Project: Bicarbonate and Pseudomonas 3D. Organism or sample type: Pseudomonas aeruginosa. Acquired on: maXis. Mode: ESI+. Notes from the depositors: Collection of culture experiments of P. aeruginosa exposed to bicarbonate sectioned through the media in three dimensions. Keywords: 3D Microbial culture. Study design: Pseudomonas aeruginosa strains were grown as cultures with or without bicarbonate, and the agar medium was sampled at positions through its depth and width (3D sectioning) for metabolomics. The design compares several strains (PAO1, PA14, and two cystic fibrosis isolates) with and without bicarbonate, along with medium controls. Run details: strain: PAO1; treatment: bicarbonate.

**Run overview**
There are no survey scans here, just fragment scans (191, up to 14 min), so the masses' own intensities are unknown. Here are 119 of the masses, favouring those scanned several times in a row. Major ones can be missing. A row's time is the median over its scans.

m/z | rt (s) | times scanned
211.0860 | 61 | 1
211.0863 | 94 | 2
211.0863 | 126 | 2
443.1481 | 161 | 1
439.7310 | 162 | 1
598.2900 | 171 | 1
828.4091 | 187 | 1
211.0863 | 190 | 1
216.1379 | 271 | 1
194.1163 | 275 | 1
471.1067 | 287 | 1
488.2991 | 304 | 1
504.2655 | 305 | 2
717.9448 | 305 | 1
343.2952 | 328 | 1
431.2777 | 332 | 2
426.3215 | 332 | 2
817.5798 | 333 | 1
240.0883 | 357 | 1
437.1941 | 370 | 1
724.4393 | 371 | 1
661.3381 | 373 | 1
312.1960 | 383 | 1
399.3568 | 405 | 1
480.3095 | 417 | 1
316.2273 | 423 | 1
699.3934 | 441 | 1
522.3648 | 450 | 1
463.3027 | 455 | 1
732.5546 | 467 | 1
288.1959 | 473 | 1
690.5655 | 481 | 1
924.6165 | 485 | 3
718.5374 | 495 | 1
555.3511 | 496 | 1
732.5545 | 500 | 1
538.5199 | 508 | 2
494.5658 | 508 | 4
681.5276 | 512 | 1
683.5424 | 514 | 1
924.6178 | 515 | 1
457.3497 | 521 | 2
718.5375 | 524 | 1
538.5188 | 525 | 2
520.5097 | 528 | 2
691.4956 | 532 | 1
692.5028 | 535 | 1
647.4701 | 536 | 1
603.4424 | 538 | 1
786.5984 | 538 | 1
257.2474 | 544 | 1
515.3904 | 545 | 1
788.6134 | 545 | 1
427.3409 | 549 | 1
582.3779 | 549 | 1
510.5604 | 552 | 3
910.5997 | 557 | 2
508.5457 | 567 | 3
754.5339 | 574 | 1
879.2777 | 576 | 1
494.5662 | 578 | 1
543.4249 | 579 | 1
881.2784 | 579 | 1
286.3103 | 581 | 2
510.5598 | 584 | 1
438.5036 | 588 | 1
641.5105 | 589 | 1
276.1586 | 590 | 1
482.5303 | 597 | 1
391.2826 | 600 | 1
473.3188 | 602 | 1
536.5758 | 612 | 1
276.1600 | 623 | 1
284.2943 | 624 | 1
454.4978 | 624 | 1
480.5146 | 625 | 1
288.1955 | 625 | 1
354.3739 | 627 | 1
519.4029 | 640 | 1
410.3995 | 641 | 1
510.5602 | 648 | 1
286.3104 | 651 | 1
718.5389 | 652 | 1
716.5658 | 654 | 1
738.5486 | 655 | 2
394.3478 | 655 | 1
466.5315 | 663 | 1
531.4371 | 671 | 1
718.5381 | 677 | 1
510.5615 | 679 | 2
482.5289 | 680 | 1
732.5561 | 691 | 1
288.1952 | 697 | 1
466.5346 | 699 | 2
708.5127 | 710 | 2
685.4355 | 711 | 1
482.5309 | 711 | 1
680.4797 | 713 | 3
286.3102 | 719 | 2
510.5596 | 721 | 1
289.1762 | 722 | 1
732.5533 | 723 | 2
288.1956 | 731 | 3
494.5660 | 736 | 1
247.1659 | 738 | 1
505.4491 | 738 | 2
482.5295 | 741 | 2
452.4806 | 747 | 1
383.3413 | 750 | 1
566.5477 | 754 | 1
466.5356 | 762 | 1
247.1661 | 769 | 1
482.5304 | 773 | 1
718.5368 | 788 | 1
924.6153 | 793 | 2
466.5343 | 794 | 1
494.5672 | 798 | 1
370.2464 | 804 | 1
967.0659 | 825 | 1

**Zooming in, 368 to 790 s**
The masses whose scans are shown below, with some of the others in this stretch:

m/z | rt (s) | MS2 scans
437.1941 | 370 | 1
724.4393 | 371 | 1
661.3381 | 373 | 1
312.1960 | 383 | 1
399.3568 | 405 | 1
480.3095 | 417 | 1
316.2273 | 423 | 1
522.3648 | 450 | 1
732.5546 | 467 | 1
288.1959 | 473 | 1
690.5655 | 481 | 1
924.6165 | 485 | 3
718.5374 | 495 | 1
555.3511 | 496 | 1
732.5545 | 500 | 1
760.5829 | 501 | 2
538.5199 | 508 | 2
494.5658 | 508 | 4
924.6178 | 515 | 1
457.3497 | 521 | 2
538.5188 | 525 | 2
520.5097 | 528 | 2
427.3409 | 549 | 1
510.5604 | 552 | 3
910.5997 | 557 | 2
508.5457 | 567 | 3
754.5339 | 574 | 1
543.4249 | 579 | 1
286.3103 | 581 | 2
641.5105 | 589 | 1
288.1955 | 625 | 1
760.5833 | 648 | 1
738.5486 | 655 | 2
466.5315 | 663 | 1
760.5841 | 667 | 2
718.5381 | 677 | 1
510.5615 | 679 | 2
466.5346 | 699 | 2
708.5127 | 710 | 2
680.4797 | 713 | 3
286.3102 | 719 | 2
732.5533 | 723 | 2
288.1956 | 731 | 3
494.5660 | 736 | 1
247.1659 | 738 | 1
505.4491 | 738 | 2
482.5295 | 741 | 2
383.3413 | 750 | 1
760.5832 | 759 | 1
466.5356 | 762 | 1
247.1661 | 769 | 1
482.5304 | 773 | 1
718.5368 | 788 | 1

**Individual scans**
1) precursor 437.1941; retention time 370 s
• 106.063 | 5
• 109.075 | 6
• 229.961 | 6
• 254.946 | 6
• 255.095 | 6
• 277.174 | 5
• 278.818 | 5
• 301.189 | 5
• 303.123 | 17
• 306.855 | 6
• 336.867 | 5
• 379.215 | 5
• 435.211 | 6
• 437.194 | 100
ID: Best ion formula, uncertain: C24H30NaO6+. This scan alone may not settle the call.

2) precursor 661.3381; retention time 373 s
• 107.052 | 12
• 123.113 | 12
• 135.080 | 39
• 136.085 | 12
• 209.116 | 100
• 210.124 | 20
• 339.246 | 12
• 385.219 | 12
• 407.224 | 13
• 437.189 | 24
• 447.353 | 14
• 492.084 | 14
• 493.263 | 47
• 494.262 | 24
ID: Best ion formula, uncertain: C39H49O9+.
Chance of each structure for C39H48O9 [M+H]+:
- 0.19 CC(C)(c1ccc(OCC(O)CO)cc1)c1ccc(OCC(O)COc2ccc(C(C)(C)c3ccc(OCC(O)CO)cc3)cc2)cc1
- 0.13 COC(O)COc1ccc(C(C)(C)c2ccc(OCC(O)COc3ccc(C(C)(C)c4ccc(OCC(O)OC)cc4)cc3)cc2)cc1
- 0.68 none of these
Peak assignments:
- m/z 385.219 C20H33O7+
- m/z 210.124 C12H18O3+•
- m/z 209.116 C12H17O3+
- m/z 135.080 C9H11O+

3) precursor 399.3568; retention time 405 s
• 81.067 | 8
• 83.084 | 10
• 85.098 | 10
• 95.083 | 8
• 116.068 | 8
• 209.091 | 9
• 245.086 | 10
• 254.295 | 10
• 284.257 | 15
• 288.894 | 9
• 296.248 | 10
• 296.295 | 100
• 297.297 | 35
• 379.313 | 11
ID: C23H47N2O3+; most likely C23H46N2O3 as [M+H]+. No structure assigned. Class: Carboxylic acids and derivatives.
Chance of each structure for C23H46N2O3 [M+H]+:
- 0.49 pendecamaine, CCCCCCCCCCCCCCCC(=O)NCCC[N+](C)(C)CC(=O)[O-]
- 0.51 none of these
Peak assignments:
- m/z 296.295 C19H38NO+
- m/z 284.257 C17H34NO2+

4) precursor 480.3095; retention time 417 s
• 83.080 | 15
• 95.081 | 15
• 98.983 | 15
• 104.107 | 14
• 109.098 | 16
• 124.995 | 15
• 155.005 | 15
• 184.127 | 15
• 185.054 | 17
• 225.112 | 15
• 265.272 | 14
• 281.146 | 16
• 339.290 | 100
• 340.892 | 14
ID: Best ion formula, uncertain: C23H47NO7P+.

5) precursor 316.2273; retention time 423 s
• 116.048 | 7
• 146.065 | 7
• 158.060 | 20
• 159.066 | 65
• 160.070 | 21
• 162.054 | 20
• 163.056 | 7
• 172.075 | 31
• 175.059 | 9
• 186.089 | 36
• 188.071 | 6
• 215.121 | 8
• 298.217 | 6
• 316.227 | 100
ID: C20H30NO2+; most likely C20H29NO2 as [M+H]+. No structure assigned. Class: Quinolines and derivatives.
Peak assignments:
- m/z 316.227 precursor
- m/z 298.217 C20H28NO+
- m/z 188.071 C11H10NO2+
- m/z 172.075 C11H10NO+
- m/z 162.054 C9H8NO2+
- m/z 159.066 C10H9NO+•
- m/z 158.060 C10H8NO+

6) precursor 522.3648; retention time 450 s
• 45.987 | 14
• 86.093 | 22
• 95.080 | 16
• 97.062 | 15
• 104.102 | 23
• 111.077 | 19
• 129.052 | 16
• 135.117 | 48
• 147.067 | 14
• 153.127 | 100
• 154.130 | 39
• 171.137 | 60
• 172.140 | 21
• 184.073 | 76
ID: Fragments with one fitting formula: 135.117 C10H15+.

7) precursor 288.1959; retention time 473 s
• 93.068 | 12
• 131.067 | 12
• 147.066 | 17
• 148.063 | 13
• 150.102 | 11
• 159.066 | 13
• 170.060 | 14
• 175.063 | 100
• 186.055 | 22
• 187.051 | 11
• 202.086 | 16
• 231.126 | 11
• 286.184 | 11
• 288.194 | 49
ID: Composition C18H26NO2+; not identified further.

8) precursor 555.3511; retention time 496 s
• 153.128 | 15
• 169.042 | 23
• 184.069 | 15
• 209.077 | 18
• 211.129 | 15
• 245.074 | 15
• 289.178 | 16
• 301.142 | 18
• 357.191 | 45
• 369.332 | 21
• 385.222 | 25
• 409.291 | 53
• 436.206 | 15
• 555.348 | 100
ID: Composition C28H52NaO9+; not identified further. This scan alone may not settle the call.

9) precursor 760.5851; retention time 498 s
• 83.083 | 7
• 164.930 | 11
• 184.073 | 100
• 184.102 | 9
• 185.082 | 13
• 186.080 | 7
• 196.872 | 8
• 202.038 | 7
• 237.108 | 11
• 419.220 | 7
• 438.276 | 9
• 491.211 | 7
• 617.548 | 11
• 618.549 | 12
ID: Lipid: PC 34:1 (C42H82NO8P, [M+H]+). Only the total of carbons and double bonds is known.
Peak assignments:
- m/z 617.548 C40H73O4+
- m/z 419.220 C20H36O7P+
- m/z 185.082 C9H13O4+
- m/z 184.073 C5H15NO4P+

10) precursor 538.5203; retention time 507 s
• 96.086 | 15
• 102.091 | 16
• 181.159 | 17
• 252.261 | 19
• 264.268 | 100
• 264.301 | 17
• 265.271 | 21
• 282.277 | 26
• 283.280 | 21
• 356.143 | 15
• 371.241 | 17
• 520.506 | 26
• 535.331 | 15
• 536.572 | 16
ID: Lipid: Cer 18:1;O2/16:0 (C34H67NO3, [M+H]+).
Peak assignments:
- m/z 520.506 C34H66NO2+
- m/z 282.277 C18H36NO+
- m/z 264.268 C18H34N+
- m/z 181.159 C12H21O+
- m/z 102.091 C5H12NO+

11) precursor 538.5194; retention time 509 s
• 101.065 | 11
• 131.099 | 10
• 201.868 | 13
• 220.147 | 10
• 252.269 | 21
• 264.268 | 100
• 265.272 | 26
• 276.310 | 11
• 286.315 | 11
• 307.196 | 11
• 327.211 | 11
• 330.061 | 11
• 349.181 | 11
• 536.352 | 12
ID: [M+H]+ of Cer 18:1;O2/16:0, C34H67NO3 (rule-based lipid annotation).
Peak assignments:
- m/z 264.268 C18H34N+
- m/z 252.269 C17H34N+

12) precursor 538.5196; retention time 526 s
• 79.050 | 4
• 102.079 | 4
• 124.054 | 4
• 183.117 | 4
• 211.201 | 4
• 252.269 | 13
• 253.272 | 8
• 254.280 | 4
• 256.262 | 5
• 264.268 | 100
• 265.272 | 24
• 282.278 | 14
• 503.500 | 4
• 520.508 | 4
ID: Cer 18:1;O2/16:0, C34H67NO3, [M+H]+; ceramide by its class-specific fragments. Double-bond positions are not determined.
Peak assignments:
- m/z 282.278 C18H36NO+
- m/z 264.268 C18H34N+
- m/z 256.262 C16H34NO+
- m/z 252.269 C17H34N+

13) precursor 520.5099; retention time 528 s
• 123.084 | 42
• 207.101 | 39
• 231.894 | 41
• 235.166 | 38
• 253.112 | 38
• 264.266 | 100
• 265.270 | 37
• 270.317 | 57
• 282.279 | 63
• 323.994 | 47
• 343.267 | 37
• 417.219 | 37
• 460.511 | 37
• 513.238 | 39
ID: Level 3: Cer 18:1;O2/16:0 | C34H67NO3 | [M+H-H2O]+.
Peak assignments:
- m/z 282.279 C18H36NO+
- m/z 270.317 C18H40N+

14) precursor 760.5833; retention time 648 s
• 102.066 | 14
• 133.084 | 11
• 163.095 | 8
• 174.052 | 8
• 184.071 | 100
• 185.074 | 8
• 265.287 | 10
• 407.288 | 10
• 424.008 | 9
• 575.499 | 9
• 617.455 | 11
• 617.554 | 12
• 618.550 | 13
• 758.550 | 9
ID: Lipid: PC 34:1 (C42H82NO8P, [M+H]+).
Peak assignments:
- m/z 617.455 C34H66O7P+
- m/z 575.499 C37H67O4+
- m/z 265.287 C19H37+
- m/z 174.052 C3H13NO5P+

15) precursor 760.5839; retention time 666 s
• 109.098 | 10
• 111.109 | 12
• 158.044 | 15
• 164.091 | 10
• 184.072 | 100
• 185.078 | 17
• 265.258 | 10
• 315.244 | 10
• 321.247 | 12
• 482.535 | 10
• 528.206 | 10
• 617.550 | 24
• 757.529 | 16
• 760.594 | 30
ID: [M+H]+ of PC 34:1, C42H82NO8P (rule-based lipid annotation). Sum composition; the individual chains are not resolved.
Peak assignments:
- m/z 617.550 C40H73O4+
- m/z 164.091 C6H14NO4+
- m/z 158.044 C6H8NO4+

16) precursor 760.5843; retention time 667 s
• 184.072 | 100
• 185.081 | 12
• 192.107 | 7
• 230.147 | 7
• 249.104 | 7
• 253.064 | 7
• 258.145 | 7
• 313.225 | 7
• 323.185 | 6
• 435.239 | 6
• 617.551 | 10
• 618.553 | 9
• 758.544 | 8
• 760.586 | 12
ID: Level 3: PC 34:1 | C42H82NO8P | [M+H]+.
Peak assignments:
- m/z 760.586 precursor
- m/z 618.553 C36H77NO4P+
- m/z 617.551 C40H73O4+
- m/z 323.185 C18H27O5+
- m/z 258.145 C9H25NO5P+
- m/z 185.081 C9H13O4+
- m/z 184.072 C5H15NO4P+

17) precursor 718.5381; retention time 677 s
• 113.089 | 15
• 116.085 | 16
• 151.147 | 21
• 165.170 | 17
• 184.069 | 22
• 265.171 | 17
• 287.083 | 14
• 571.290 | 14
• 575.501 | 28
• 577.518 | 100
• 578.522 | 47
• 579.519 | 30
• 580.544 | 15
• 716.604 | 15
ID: Composition C39H77NO8P+; not identified further. Class: Glycerophospholipids.
Peak assignments:
- m/z 577.518 C37H69O4+
- m/z 575.501 C37H67O4+
- m/z 287.083 C16H16O3P+
- m/z 151.147 C11H19+

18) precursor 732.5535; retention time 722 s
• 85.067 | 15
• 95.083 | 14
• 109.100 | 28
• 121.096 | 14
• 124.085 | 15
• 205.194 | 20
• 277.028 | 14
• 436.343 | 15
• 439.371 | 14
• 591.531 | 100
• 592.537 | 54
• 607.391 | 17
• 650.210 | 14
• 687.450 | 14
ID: PE 35:1, C40H78NO8P, [M+H]+; phosphatidylethanolamine by its class-specific fragments. Only the total of carbons and double bonds is known.
Peak assignments:
- m/z 591.531 C38H71O4+
- m/z 436.343 C26H46NO4+
- m/z 205.194 C15H25+
- m/z 109.100 C8H13+

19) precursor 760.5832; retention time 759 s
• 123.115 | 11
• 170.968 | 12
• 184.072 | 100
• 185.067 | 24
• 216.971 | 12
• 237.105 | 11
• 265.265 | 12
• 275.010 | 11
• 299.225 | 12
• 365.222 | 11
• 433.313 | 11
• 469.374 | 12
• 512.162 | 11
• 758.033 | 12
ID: Lipid: PC 34:1 (C42H82NO8P, [M+H]+). Only the total of carbons and double bonds is known.
Peak assignments:
- m/z 365.222 C21H34O3P+
- m/z 299.225 C20H29NO+•
- m/z 185.067 C8H11NO4+•
- m/z 184.072 C5H15NO4P+
- m/z 170.968 C2H4O7P+

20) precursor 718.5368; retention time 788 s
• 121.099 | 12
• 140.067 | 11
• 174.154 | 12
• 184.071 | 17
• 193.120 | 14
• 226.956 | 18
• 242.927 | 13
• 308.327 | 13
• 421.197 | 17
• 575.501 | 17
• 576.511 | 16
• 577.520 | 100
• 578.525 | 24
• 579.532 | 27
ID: Composition C39H77NO8P+; not identified further. Class: Glycerophospholipids.
Peak assignments:
- m/z 579.532 C37H71O4+
- m/z 577.520 C37H69O4+
- m/z 576.511 C33H71NO4P+
- m/z 575.501 C37H67O4+
- m/z 421.197 C19H34O8P+

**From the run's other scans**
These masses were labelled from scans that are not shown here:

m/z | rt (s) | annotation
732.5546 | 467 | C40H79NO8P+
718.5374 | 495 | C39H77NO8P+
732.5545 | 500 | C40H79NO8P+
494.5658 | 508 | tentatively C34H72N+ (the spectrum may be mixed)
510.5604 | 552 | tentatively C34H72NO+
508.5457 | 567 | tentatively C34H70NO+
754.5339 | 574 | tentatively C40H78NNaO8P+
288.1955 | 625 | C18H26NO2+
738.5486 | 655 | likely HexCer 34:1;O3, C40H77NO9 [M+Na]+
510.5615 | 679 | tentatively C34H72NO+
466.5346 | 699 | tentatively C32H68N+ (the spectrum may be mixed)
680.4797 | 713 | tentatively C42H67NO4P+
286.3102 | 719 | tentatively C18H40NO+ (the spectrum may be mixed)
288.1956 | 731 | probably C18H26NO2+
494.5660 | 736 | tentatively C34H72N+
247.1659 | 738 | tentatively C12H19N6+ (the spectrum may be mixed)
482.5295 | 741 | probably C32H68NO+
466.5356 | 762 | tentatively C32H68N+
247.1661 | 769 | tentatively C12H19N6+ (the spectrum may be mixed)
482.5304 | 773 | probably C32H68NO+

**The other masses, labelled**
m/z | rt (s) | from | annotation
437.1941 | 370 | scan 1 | tentatively C24H30NaO6+
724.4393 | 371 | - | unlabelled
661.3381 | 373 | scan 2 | tentatively C39H49O9+
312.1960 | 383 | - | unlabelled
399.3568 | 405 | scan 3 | probably C23H46N2O3 [M+H]+
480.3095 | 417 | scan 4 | tentatively C23H47NO7P+
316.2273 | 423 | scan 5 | probably C20H29NO2 [M+H]+
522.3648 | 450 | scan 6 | unlabelled
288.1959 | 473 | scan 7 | probably C18H26NO2+
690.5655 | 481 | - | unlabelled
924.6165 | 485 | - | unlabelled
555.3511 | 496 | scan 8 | probably C28H52NaO9+
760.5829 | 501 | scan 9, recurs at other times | PC 34:1, C42H82NO8P [M+H]+ (perhaps background, or a peak's tail)
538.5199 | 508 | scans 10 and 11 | Cer 18:1;O2/16:0, C34H67NO3 [M+H]+
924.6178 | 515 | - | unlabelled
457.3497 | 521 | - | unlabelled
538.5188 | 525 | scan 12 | Cer 18:1;O2/16:0, C34H67NO3 [M+H]+
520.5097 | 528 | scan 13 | Cer 18:1;O2/16:0, C34H67NO3 [M+H-H2O]+
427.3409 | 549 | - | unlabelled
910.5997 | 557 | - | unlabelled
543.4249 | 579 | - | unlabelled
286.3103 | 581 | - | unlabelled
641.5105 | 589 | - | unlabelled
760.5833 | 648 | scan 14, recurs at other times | PC 34:1, C42H82NO8P [M+H]+ (perhaps background, or a peak's tail)
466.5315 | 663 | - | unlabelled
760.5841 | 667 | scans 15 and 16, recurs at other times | PC 34:1, C42H82NO8P [M+H]+ (perhaps background, or a peak's tail)
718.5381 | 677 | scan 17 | C39H77NO8P+
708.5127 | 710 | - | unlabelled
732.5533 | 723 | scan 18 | PE 35:1, C40H78NO8P [M+H]+
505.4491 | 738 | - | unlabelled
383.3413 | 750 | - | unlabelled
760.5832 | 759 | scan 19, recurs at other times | PC 34:1, C42H82NO8P [M+H]+ (perhaps background, or a peak's tail)
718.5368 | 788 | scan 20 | C39H77NO8P+